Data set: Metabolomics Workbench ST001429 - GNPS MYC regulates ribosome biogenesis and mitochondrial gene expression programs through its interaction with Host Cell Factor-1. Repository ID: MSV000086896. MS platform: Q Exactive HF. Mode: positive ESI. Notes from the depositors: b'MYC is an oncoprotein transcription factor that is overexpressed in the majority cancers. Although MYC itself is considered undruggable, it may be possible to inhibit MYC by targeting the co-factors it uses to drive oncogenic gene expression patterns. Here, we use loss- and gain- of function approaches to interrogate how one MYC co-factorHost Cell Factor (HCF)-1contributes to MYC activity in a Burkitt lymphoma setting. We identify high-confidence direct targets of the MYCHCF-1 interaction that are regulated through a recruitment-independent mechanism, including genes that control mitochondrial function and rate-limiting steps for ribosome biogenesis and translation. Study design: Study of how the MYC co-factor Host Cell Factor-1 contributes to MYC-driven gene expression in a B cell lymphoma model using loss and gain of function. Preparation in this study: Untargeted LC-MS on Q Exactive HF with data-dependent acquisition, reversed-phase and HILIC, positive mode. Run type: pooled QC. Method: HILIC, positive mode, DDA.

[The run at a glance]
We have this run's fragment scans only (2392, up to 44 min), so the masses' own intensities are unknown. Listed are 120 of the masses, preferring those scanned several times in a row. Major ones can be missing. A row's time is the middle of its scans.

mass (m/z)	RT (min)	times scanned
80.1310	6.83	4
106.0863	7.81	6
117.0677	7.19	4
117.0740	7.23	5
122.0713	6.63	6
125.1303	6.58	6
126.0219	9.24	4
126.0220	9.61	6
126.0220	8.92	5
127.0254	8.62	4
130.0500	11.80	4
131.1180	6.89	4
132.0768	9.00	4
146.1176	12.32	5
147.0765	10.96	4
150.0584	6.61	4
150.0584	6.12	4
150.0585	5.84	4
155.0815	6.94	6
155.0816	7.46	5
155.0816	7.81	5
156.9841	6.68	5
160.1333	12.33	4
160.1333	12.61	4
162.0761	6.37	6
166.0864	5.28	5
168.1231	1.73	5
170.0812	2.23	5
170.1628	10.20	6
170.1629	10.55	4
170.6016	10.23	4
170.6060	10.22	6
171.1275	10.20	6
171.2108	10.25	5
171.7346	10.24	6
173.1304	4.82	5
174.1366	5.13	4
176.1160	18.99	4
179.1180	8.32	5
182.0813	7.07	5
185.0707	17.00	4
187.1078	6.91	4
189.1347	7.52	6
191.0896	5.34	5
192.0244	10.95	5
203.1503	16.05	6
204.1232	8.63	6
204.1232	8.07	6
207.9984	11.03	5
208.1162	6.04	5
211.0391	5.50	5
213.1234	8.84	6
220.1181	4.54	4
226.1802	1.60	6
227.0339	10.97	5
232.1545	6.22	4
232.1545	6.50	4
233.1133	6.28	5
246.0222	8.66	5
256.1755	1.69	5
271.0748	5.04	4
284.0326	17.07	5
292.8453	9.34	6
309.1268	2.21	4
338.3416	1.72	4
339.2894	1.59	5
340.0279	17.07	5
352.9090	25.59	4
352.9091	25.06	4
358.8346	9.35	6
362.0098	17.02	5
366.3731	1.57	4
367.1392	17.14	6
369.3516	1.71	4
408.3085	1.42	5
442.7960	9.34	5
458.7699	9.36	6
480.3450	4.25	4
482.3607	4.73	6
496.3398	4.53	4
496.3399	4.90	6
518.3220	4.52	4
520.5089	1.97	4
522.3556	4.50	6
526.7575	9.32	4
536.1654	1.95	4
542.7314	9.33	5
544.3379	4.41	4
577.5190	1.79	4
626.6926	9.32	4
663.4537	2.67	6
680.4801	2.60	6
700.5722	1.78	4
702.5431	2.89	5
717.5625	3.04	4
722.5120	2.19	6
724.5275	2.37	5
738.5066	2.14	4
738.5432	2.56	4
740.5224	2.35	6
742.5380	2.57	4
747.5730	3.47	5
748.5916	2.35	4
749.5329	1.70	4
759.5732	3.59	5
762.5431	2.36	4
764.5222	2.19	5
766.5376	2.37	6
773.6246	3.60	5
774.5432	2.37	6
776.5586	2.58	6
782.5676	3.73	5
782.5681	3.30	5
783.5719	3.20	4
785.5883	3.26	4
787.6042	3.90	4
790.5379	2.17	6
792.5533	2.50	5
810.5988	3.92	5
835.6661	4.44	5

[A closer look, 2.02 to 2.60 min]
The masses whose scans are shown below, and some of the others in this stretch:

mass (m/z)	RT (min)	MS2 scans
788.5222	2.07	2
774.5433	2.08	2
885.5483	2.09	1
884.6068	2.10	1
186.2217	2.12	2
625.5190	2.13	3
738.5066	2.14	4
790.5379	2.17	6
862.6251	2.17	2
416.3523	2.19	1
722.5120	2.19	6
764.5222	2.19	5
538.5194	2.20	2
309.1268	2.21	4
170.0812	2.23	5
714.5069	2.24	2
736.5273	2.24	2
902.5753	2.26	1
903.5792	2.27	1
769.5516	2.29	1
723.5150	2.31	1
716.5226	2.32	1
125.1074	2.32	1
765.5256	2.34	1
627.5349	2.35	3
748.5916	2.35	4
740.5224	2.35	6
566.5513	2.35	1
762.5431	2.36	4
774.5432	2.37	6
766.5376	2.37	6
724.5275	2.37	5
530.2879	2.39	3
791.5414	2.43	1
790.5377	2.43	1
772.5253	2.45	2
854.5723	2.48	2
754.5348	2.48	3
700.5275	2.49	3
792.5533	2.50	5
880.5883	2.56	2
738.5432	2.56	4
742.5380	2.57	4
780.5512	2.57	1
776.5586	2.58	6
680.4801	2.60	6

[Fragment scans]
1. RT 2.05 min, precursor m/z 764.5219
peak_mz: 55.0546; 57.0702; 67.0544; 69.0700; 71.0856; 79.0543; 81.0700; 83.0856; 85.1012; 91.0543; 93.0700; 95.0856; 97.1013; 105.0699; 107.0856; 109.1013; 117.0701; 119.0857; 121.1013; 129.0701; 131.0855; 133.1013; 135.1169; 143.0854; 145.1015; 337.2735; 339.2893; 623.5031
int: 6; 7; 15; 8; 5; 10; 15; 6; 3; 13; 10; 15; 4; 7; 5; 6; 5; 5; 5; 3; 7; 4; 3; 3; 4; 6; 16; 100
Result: Lipid: PE 38:6 (C43H74NO8P, [M+H]+).
Peaks: 623.5031: C41H67O4+; 339.2893: C21H39O3+; 337.2735: C21H37O3+; 145.1015: C11H13+; 131.0855: C10H11+; 121.1013: C9H13+; 119.0857: C9H11+; 117.0701: C9H9+; 109.1013: C8H13+; 107.0856: C8H11+; 105.0699: C8H9+; 95.0856: C7H11+; 93.0700: C7H9+; 91.0543: C7H7+; 83.0856: C6H11+; 81.0700: C6H9+; 79.0543: C6H7+; 71.0856: C5H11+; 69.0700: C5H9+; 67.0544: C5H7+; 57.0702: C4H9+; 55.0546: C4H7+

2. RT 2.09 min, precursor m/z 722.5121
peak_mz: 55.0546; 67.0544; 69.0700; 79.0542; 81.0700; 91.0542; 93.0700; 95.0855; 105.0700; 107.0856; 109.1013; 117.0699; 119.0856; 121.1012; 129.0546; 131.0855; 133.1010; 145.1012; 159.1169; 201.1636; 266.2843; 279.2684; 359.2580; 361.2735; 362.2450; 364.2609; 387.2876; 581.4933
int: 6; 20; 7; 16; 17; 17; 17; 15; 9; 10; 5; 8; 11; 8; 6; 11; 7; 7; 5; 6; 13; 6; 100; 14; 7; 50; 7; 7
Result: A weak lead: PE O-36:6, C41H72NO7P, [M+H]+.
Peaks: 581.4933: C39H65O3+; 364.2609: C18H39NO4P+; 362.2450: C18H37NO4P+; 361.2735: C23H37O3+; 359.2580: C23H35O3+; 279.2684: C19H35O+; 266.2843: C18H36N+; 201.1636: C15H21+; 159.1169: C12H15+; 145.1012: C11H13+; 133.1010: C10H13+; 131.0855: C10H11+; 129.0546: C6H9O3+; 121.1012: C9H13+; 119.0856: C9H11+; 117.0699: C9H9+; 109.1013: C8H13+; 107.0856: C8H11+; 105.0700: C8H9+; 95.0855: C7H11+; 93.0700: C7H9+; 91.0542: C7H7+; 81.0700: C6H9+; 79.0542: C6H7+; 69.0700: C5H9+; 67.0544: C5H7+; 55.0546: C4H7+

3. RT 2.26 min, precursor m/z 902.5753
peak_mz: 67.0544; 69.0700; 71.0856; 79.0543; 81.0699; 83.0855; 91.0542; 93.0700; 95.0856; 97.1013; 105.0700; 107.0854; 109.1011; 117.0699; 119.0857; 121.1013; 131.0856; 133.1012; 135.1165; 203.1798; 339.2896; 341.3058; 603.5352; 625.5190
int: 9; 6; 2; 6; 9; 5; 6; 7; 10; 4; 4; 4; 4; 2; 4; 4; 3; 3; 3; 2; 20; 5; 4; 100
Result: phosphatidylinositol; PI 38:5; C47H81O13P; [M+NH4]+. Sum composition; the individual chains are not resolved.
Peaks: 625.5190: C41H69O4+; 341.3058: C21H41O3+; 339.2896: C21H39O3+; 121.1013: C9H13+; 119.0857: C9H11+; 105.0700: C8H9+; 95.0856: C7H11+; 93.0700: C7H9+; 91.0542: C7H7+; 83.0855: C6H11+; 81.0699: C6H9+; 79.0543: C6H7+; 69.0700: C5H9+; 67.0544: C5H7+

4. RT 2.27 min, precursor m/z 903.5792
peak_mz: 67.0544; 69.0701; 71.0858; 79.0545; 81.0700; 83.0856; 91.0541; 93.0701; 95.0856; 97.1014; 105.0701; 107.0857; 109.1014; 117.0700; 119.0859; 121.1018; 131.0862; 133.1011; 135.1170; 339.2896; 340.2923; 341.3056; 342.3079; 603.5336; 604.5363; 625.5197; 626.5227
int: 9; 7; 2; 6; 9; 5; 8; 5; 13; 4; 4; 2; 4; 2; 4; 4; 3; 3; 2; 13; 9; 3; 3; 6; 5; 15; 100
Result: Composition C47H85NO13P+; not identified further. What was isolated is the M+1 isotope of that ion.

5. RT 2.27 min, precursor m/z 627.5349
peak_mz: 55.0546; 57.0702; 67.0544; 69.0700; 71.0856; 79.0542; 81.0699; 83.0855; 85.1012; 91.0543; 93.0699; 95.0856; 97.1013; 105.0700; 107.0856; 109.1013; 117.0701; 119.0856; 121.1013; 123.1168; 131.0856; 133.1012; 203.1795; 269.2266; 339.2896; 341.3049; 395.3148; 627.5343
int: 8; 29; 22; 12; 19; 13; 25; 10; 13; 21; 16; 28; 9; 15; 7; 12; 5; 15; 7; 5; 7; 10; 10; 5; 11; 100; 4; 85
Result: Ion formula probably C41H71O4+.
Peaks: 627.5343: C41H71O4+ (precursor); 395.3148: C24H43O4+; 341.3049: C21H41O3+; 339.2896: C21H39O3+; 269.2266: C20H29+; 203.1795: C15H23+; 133.1012: C10H13+; 131.0856: C10H11+; 123.1168: C9H15+; 121.1013: C9H13+; 119.0856: C9H11+; 117.0701: C9H9+; 109.1013: C8H13+; 107.0856: C8H11+; 105.0700: C8H9+; 97.1013: C7H13+; 95.0856: C7H11+; 93.0699: C7H9+; 91.0543: C7H7+; 85.1012: C6H13+; 83.0855: C6H11+; 81.0699: C6H9+; 79.0542: C6H7+; 71.0856: C5H11+; 69.0700: C5H9+; 67.0544: C5H7+; 57.0702: C4H9+; 55.0546: C4H7+

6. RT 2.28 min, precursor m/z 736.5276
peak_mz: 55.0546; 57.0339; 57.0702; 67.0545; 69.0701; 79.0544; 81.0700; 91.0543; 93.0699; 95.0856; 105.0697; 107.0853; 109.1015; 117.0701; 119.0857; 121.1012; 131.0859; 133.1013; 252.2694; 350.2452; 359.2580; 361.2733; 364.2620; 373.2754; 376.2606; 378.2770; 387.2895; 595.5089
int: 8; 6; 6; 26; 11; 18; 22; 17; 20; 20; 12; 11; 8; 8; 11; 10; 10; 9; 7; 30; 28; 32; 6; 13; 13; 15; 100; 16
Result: Ion formula probably C42H75NO7P+.
Peaks: 595.5089: C40H67O3+; 387.2895: C25H39O3+; 378.2770: C19H41NO4P+; 376.2606: C19H39NO4P+; 364.2620: C18H39NO4P+; 361.2733: C23H37O3+; 359.2580: C23H35O3+; 350.2452: C17H37NO4P+; 252.2694: C17H34N+; 133.1013: C10H13+; 131.0859: C10H11+; 121.1012: C9H13+; 119.0857: C9H11+; 117.0701: C9H9+; 109.1015: C8H13+; 107.0853: C8H11+; 105.0697: C8H9+; 95.0856: C7H11+; 93.0699: C7H9+; 91.0543: C7H7+; 81.0700: C6H9+; 79.0544: C6H7+; 69.0701: C5H9+; 67.0545: C5H7+; 57.0702: C4H9+; 57.0339: C3H5O+; 55.0546: C4H7+

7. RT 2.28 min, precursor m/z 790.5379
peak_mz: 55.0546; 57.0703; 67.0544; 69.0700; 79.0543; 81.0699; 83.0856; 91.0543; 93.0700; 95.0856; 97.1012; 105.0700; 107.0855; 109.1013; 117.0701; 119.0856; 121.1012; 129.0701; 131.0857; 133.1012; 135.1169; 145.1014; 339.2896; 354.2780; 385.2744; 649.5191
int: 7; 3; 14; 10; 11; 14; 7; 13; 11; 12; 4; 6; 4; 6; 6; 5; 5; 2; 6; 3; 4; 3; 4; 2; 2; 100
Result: phosphatidylethanolamine; PE 40:7; C45H76NO8P; [M+H]+.
Peaks: 649.5191: C43H69O4+; 339.2896: C21H39O3+; 135.1169: C10H15+; 131.0857: C10H11+; 121.1012: C9H13+; 119.0856: C9H11+; 117.0701: C9H9+; 109.1013: C8H13+; 107.0855: C8H11+; 105.0700: C8H9+; 97.1012: C7H13+; 95.0856: C7H11+; 93.0700: C7H9+; 91.0543: C7H7+; 83.0856: C6H11+; 81.0699: C6H9+; 79.0543: C6H7+; 69.0700: C5H9+; 67.0544: C5H7+; 55.0546: C4H7+

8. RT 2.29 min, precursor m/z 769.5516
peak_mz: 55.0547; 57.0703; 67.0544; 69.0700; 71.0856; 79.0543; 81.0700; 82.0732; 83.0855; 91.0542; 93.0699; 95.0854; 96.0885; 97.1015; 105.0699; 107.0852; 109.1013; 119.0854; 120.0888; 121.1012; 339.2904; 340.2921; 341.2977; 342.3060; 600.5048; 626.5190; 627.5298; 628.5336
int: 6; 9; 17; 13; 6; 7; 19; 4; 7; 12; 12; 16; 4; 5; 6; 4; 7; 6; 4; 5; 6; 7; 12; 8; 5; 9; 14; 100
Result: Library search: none. No formula scored well. Precursor loses C2H8NO4P to 628.5336. Low-mass fragments fit 121.1012 C9H13+, 119.0854 C9H11+, 109.1013 C8H13+, 105.0699 C8H9+, 95.0854 C7H11+, 93.0699 C7H9+, 91.0542 C7H7+, 83.0855 C6H11+, 81.0700 C6H9+, 79.0543 C6H7+, 71.0856 C5H11+, 69.0700 C5H9+, 67.0544 C5H7+, 57.0703 C4H9+, 55.0547 C4H7+.

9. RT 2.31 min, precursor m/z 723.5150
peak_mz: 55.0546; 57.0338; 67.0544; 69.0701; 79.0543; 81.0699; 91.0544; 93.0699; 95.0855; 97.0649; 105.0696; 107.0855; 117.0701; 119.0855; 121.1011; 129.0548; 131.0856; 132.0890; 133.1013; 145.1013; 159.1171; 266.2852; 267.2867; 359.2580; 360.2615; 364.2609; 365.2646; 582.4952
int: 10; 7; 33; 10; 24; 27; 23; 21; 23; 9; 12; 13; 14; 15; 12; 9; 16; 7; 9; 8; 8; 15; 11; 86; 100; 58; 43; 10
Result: Ion formula probably C41H73NO7P+. What was isolated is the M+1 isotope of that ion.

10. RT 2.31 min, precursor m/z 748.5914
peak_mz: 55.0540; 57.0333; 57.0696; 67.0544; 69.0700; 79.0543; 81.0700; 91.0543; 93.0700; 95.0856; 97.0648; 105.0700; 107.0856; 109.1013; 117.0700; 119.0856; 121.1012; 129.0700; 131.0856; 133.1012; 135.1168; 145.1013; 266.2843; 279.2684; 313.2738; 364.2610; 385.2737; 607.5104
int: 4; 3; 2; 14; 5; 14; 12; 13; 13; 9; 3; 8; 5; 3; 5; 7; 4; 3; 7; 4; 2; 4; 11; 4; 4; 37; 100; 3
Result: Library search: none. Tentative formulas, best first: C41H82NO10+ 0.33. Low-mass fragments fit 131.0856 C10H11+, 119.0856 C9H11+, 117.0700 C9H9+, 107.0856 C8H11+, 105.0700 C8H9+, 95.0856 C7H11+, 93.0700 C7H9+, 91.0543 C7H7+, 81.0700 C6H9+, 79.0543 C6H7+, 67.0544 C5H7+.

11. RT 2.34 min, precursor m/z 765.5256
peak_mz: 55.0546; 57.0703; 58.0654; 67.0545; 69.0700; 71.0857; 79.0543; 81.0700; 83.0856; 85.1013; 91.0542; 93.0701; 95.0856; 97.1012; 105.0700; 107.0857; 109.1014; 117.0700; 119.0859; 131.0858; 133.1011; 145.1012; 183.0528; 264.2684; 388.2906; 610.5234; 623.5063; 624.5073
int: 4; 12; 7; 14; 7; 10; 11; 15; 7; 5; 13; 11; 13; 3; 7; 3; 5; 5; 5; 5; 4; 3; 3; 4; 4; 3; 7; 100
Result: Composition C43H75NO8P+; not identified further. What was isolated is the M+1 isotope of that ion.

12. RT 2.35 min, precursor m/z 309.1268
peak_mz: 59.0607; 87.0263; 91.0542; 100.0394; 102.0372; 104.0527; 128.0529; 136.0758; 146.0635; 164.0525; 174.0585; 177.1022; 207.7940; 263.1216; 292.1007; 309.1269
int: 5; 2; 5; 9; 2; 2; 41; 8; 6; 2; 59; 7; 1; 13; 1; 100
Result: [M+H]+ of C15H20N2O3S, probably benzylpenilloic acid, CC1(C)SC(CNC(=O)Cc2ccccc2)NC1C(=O)O.
Chance of each structure for C15H20N2O3S [M+H]+: benzylpenilloic acid, CC1(C)SC(CNC(=O)Cc2ccccc2)NC1C(=O)O (78%); other (22%)
Peaks: 309.1269: C15H21N2O3S+ (precursor); 263.1216: C14H19N2OS+ (loss of CH2O2); 177.1022: C10H13N2O+; 174.0585: C7H12NO2S+; 146.0635: C6H12NOS+; 136.0758: C8H10NO+; 128.0529: C6H10NS+; 100.0394: C4H6NO2+; 91.0542: C7H7+ benzyl/tropylium; 59.0607: C2H7N2+

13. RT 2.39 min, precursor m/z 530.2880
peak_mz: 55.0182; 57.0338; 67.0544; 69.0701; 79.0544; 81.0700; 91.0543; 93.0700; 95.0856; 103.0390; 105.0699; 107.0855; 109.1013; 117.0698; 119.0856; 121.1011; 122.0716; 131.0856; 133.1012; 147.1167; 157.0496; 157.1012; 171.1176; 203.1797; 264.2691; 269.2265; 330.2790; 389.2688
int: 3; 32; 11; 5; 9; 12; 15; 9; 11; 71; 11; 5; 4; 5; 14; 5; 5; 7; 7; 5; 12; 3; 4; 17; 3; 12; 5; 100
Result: Composition C26H45NO8P+; not identified further.
Peaks: 389.2688: C24H37O4+; 330.2790: C22H36NO+; 269.2265: C20H29+; 203.1797: C15H23+; 157.0496: C7H9O4+; 147.1167: C11H15+; 133.1012: C10H13+; 131.0856: C10H11+; 121.1011: C9H13+; 119.0856: C9H11+; 117.0698: C9H9+; 107.0855: C8H11+; 105.0699: C8H9+; 103.0390: C4H7O3+; 95.0856: C7H11+; 93.0700: C7H9+; 91.0543: C7H7+; 81.0700: C6H9+; 79.0544: C6H7+; 69.0701: C5H9+; 67.0544: C5H7+; 57.0338: C3H5O+

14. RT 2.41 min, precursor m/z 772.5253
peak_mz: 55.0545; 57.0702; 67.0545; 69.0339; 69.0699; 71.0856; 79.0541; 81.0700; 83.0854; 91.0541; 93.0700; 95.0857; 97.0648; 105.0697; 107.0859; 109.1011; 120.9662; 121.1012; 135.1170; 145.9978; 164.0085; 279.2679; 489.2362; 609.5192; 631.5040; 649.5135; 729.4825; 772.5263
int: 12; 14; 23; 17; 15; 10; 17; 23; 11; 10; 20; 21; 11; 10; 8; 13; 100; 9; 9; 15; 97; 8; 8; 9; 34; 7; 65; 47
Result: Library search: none. No formula scored well. Low-mass fragments fit 135.1170 C10H15+, 121.1012 C9H13+, 109.1011 C8H13+, 107.0859 C8H11+, 105.0697 C8H9+, 97.0648 C6H9O+, 95.0857 C7H11+, 93.0700 C7H9+, 91.0541 C7H7+, 83.0854 C6H11+, 81.0700 C6H9+, 79.0541 C6H7+, 71.0856 C5H11+, 69.0699 C5H9+, 69.0339 C4H5O+, 67.0545 C5H7+, 57.0702 C4H9+, 55.0545 C4H7+.

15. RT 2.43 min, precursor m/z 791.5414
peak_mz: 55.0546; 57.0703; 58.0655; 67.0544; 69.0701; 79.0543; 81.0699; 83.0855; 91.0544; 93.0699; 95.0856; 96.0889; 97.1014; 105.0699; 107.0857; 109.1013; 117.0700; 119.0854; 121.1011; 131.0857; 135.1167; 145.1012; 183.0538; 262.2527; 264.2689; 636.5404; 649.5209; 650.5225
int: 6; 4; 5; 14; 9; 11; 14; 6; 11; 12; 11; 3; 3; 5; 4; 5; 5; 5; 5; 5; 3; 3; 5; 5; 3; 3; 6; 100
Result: Composition C45H77NO8P+; not identified further. What was isolated is the M+1 isotope of that ion.

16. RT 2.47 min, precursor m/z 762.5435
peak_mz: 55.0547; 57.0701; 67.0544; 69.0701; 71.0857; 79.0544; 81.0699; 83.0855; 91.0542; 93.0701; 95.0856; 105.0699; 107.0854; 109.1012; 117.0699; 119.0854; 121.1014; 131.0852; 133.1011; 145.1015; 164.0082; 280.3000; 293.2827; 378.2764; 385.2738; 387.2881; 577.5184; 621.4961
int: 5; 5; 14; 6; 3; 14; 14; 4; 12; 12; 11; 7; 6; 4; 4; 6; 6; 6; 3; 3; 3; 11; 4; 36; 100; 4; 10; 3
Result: Composition C44H77NO7P+; not identified further.
Peaks: 577.5184: C37H69O4+; 385.2738: C25H37O3+; 378.2764: C19H41NO4P+; 280.3000: C19H38N+; 131.0852: C10H11+; 121.1014: C9H13+; 119.0854: C9H11+; 117.0699: C9H9+; 107.0854: C8H11+; 105.0699: C8H9+; 95.0856: C7H11+; 93.0701: C7H9+; 91.0542: C7H7+; 81.0699: C6H9+; 79.0544: C6H7+; 69.0701: C5H9+; 67.0544: C5H7+; 57.0701: C4H9+; 55.0547: C4H7+

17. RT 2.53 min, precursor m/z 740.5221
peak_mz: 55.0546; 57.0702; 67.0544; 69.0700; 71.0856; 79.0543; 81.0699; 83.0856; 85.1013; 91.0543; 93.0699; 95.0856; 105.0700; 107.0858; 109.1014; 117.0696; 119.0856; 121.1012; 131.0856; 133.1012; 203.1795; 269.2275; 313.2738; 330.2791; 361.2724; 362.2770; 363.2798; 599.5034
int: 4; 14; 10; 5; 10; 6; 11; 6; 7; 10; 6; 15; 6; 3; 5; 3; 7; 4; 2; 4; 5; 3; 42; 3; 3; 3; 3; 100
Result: PE 36:4, C41H74NO8P, [M+H]+; phosphatidylethanolamine by its class-specific fragments.
Peaks: 599.5034: C39H67O4+; 313.2738: C19H37O3+; 203.1795: C15H23+; 133.1012: C10H13+; 119.0856: C9H11+; 109.1014: C8H13+; 105.0700: C8H9+; 95.0856: C7H11+; 93.0699: C7H9+; 91.0543: C7H7+; 85.1013: C6H13+; 83.0856: C6H11+; 81.0699: C6H9+; 79.0543: C6H7+; 71.0856: C5H11+; 69.0700: C5H9+; 67.0544: C5H7+; 57.0702: C4H9+

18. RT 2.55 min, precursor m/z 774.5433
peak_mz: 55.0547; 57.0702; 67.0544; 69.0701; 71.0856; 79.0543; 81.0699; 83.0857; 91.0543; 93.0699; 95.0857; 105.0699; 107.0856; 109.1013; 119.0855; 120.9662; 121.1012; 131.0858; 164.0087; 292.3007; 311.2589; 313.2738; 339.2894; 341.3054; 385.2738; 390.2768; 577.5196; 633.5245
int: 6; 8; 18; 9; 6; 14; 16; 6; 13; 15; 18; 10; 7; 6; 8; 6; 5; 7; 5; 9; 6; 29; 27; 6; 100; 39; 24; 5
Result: [M+H]+ of C45H76NO7P. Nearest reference: PE O-40:8; the fit is partial.
Peaks: 633.5245: C43H69O3+; 390.2768: C20H41NO4P+; 385.2738: C25H37O3+; 292.3007: C20H38N+; 131.0858: C10H11+; 121.1012: C9H13+; 119.0855: C9H11+; 109.1013: C8H13+; 107.0856: C8H11+; 105.0699: C8H9+; 95.0857: C7H11+; 93.0699: C7H9+; 91.0543: C7H7+; 83.0857: C6H11+; 81.0699: C6H9+; 79.0543: C6H7+

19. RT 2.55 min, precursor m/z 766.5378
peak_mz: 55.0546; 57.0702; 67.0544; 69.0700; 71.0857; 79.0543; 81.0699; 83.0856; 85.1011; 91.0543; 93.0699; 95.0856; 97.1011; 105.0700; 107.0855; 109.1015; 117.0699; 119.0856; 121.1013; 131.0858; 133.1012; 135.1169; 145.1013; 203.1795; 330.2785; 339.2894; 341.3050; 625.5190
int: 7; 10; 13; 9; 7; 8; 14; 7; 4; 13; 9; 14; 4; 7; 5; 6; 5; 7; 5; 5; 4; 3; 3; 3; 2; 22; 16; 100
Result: PE 38:5, C43H76NO8P, [M+H]+; phosphatidylethanolamine by its class-specific fragments.
Peaks: 625.5190: C41H69O4+; 341.3050: C21H41O3+; 339.2894: C21H39O3+; 133.1012: C10H13+; 131.0858: C10H11+; 121.1013: C9H13+; 119.0856: C9H11+; 117.0699: C9H9+; 109.1015: C8H13+; 107.0855: C8H11+; 105.0700: C8H9+; 97.1011: C7H13+; 95.0856: C7H11+; 93.0699: C7H9+; 91.0543: C7H7+; 83.0856: C6H11+; 81.0699: C6H9+; 79.0543: C6H7+; 71.0857: C5H11+; 69.0700: C5H9+; 67.0544: C5H7+; 57.0702: C4H9+; 55.0546: C4H7+

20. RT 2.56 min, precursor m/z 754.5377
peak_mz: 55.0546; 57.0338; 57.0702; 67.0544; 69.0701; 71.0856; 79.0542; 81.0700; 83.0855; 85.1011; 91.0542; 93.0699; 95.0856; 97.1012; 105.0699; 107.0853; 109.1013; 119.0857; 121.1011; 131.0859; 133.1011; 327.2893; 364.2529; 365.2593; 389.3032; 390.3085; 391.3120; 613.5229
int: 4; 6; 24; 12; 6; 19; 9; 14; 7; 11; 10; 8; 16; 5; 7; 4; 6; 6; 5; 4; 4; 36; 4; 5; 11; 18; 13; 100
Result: PE 37:4, C42H76NO8P, [M+H]+; phosphatidylethanolamine by its class-specific fragments. Sum composition; the individual chains are not resolved.
Peaks: 327.2893: C20H39O3+; 133.1011: C10H13+; 121.1011: C9H13+; 119.0857: C9H11+; 109.1013: C8H13+; 107.0853: C8H11+; 105.0699: C8H9+; 97.1012: C7H13+; 95.0856: C7H11+; 93.0699: C7H9+; 91.0542: C7H7+; 85.1011: C6H13+; 83.0855: C6H11+; 81.0700: C6H9+; 79.0542: C6H7+; 71.0856: C5H11+; 69.0701: C5H9+; 67.0544: C5H7+; 57.0702: C4H9+; 57.0338: C3H5O+; 55.0546: C4H7+

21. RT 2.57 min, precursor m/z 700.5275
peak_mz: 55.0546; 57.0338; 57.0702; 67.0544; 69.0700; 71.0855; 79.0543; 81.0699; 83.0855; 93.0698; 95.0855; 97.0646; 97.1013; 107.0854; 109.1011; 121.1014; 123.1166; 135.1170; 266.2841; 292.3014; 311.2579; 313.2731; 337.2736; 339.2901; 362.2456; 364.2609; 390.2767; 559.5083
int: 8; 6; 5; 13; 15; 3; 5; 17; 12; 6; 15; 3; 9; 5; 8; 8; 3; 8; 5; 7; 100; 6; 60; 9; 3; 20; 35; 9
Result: [M+H]+ of PE O-34:3, C39H74NO7P.
Peaks: 559.5083: C37H67O3+; 390.2767: C20H41NO4P+; 364.2609: C18H39NO4P+; 339.2901: C21H39O3+; 337.2736: C21H37O3+; 313.2731: C19H37O3+; 311.2579: C19H35O3+; 266.2841: C18H36N+; 135.1170: C10H15+; 121.1014: C9H13+; 109.1011: C8H13+; 107.0854: C8H11+; 97.1013: C7H13+; 95.0855: C7H11+; 93.0698: C7H9+; 83.0855: C6H11+; 81.0699: C6H9+; 79.0543: C6H7+; 69.0700: C5H9+; 67.0544: C5H7+; 57.0702: C4H9+; 57.0338: C3H5O+; 55.0546: C4H7+

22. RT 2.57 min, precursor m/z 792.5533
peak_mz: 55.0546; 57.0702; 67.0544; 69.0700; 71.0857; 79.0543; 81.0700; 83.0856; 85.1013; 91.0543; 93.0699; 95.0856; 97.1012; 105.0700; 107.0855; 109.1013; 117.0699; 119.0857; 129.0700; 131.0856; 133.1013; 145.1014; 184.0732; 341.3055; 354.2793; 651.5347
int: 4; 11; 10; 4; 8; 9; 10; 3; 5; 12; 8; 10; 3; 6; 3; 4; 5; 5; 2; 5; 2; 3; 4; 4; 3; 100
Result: [M+H]+ of PE 40:6, C45H78NO8P (rule-based lipid annotation).
Peaks: 651.5347: C43H71O4+; 131.0856: C10H11+; 119.0857: C9H11+; 117.0699: C9H9+; 109.1013: C8H13+; 105.0700: C8H9+; 95.0856: C7H11+; 93.0699: C7H9+; 91.0543: C7H7+; 85.1013: C6H13+; 81.0700: C6H9+; 79.0543: C6H7+; 71.0857: C5H11+; 69.0700: C5H9+; 67.0544: C5H7+; 57.0702: C4H9+

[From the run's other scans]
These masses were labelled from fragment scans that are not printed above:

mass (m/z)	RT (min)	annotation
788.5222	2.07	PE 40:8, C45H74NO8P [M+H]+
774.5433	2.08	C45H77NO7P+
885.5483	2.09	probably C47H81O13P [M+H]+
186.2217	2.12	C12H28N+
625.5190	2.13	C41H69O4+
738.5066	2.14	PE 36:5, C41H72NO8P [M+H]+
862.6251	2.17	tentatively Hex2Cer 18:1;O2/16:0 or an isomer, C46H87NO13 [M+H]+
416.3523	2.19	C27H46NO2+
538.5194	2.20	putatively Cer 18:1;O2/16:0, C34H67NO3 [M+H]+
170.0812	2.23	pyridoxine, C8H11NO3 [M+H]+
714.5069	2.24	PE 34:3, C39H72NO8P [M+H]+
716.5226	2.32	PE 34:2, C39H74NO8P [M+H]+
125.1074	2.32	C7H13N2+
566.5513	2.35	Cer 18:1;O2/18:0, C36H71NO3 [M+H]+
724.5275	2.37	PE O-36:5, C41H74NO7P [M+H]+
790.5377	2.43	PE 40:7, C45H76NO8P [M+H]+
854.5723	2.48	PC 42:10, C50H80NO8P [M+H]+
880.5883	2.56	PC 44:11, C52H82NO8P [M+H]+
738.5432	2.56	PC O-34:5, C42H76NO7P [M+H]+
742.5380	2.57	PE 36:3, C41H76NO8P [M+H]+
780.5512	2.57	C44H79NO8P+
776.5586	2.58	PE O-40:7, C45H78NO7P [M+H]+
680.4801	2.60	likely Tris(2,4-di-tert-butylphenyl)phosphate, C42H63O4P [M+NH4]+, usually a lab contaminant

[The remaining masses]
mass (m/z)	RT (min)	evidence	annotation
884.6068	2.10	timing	probably [M+Na]+ of the molecule that gives 862.6251 (tentatively Hex2Cer 18:1;O2/16:0 or an isomer)
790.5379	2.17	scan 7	PE 40:7, C45H76NO8P [M+H]+
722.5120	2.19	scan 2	tentatively PE O-36:6, C41H72NO7P [M+H]+
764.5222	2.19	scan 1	PE 38:6, C43H74NO8P [M+H]+
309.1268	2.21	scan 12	likely benzylpenilloic acid, C15H20N2O3S [M+H]+
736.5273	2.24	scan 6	tentatively C42H75NO7P+
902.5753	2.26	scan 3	PI 38:5, C47H81O13P [M+NH4]+
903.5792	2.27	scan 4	perhaps an isotope peak of C47H85NO13P+
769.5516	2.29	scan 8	unknown
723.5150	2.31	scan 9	perhaps an isotope peak of C41H73NO7P+
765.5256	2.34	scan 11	perhaps an isotope peak of C43H75NO8P+
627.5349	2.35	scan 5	tentatively C41H71O4+
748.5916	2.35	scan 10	unknown
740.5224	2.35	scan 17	PE 36:4, C41H74NO8P [M+H]+
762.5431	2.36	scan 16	C44H77NO7P+
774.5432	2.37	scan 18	tentatively PE O-40:8 or an isomer, C45H76NO7P [M+H]+
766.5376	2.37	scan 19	PE 38:5, C43H76NO8P [M+H]+
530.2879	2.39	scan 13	C26H45NO8P+
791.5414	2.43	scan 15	perhaps an isotope peak of C45H77NO8P+
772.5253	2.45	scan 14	unknown
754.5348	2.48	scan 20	PE 37:4, C42H76NO8P [M+H]+
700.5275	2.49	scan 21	PE O-34:3, C39H74NO7P [M+H]+
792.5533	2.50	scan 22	PE 40:6, C45H78NO8P [M+H]+

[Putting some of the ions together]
- At 2.17 min, 2 masses probably come from one molecule, tentatively Hex2Cer 18:1;O2/16:0 or an isomer (C46H87NO13): 862.6251 [M+H]+ and 884.6068 [M+Na]+.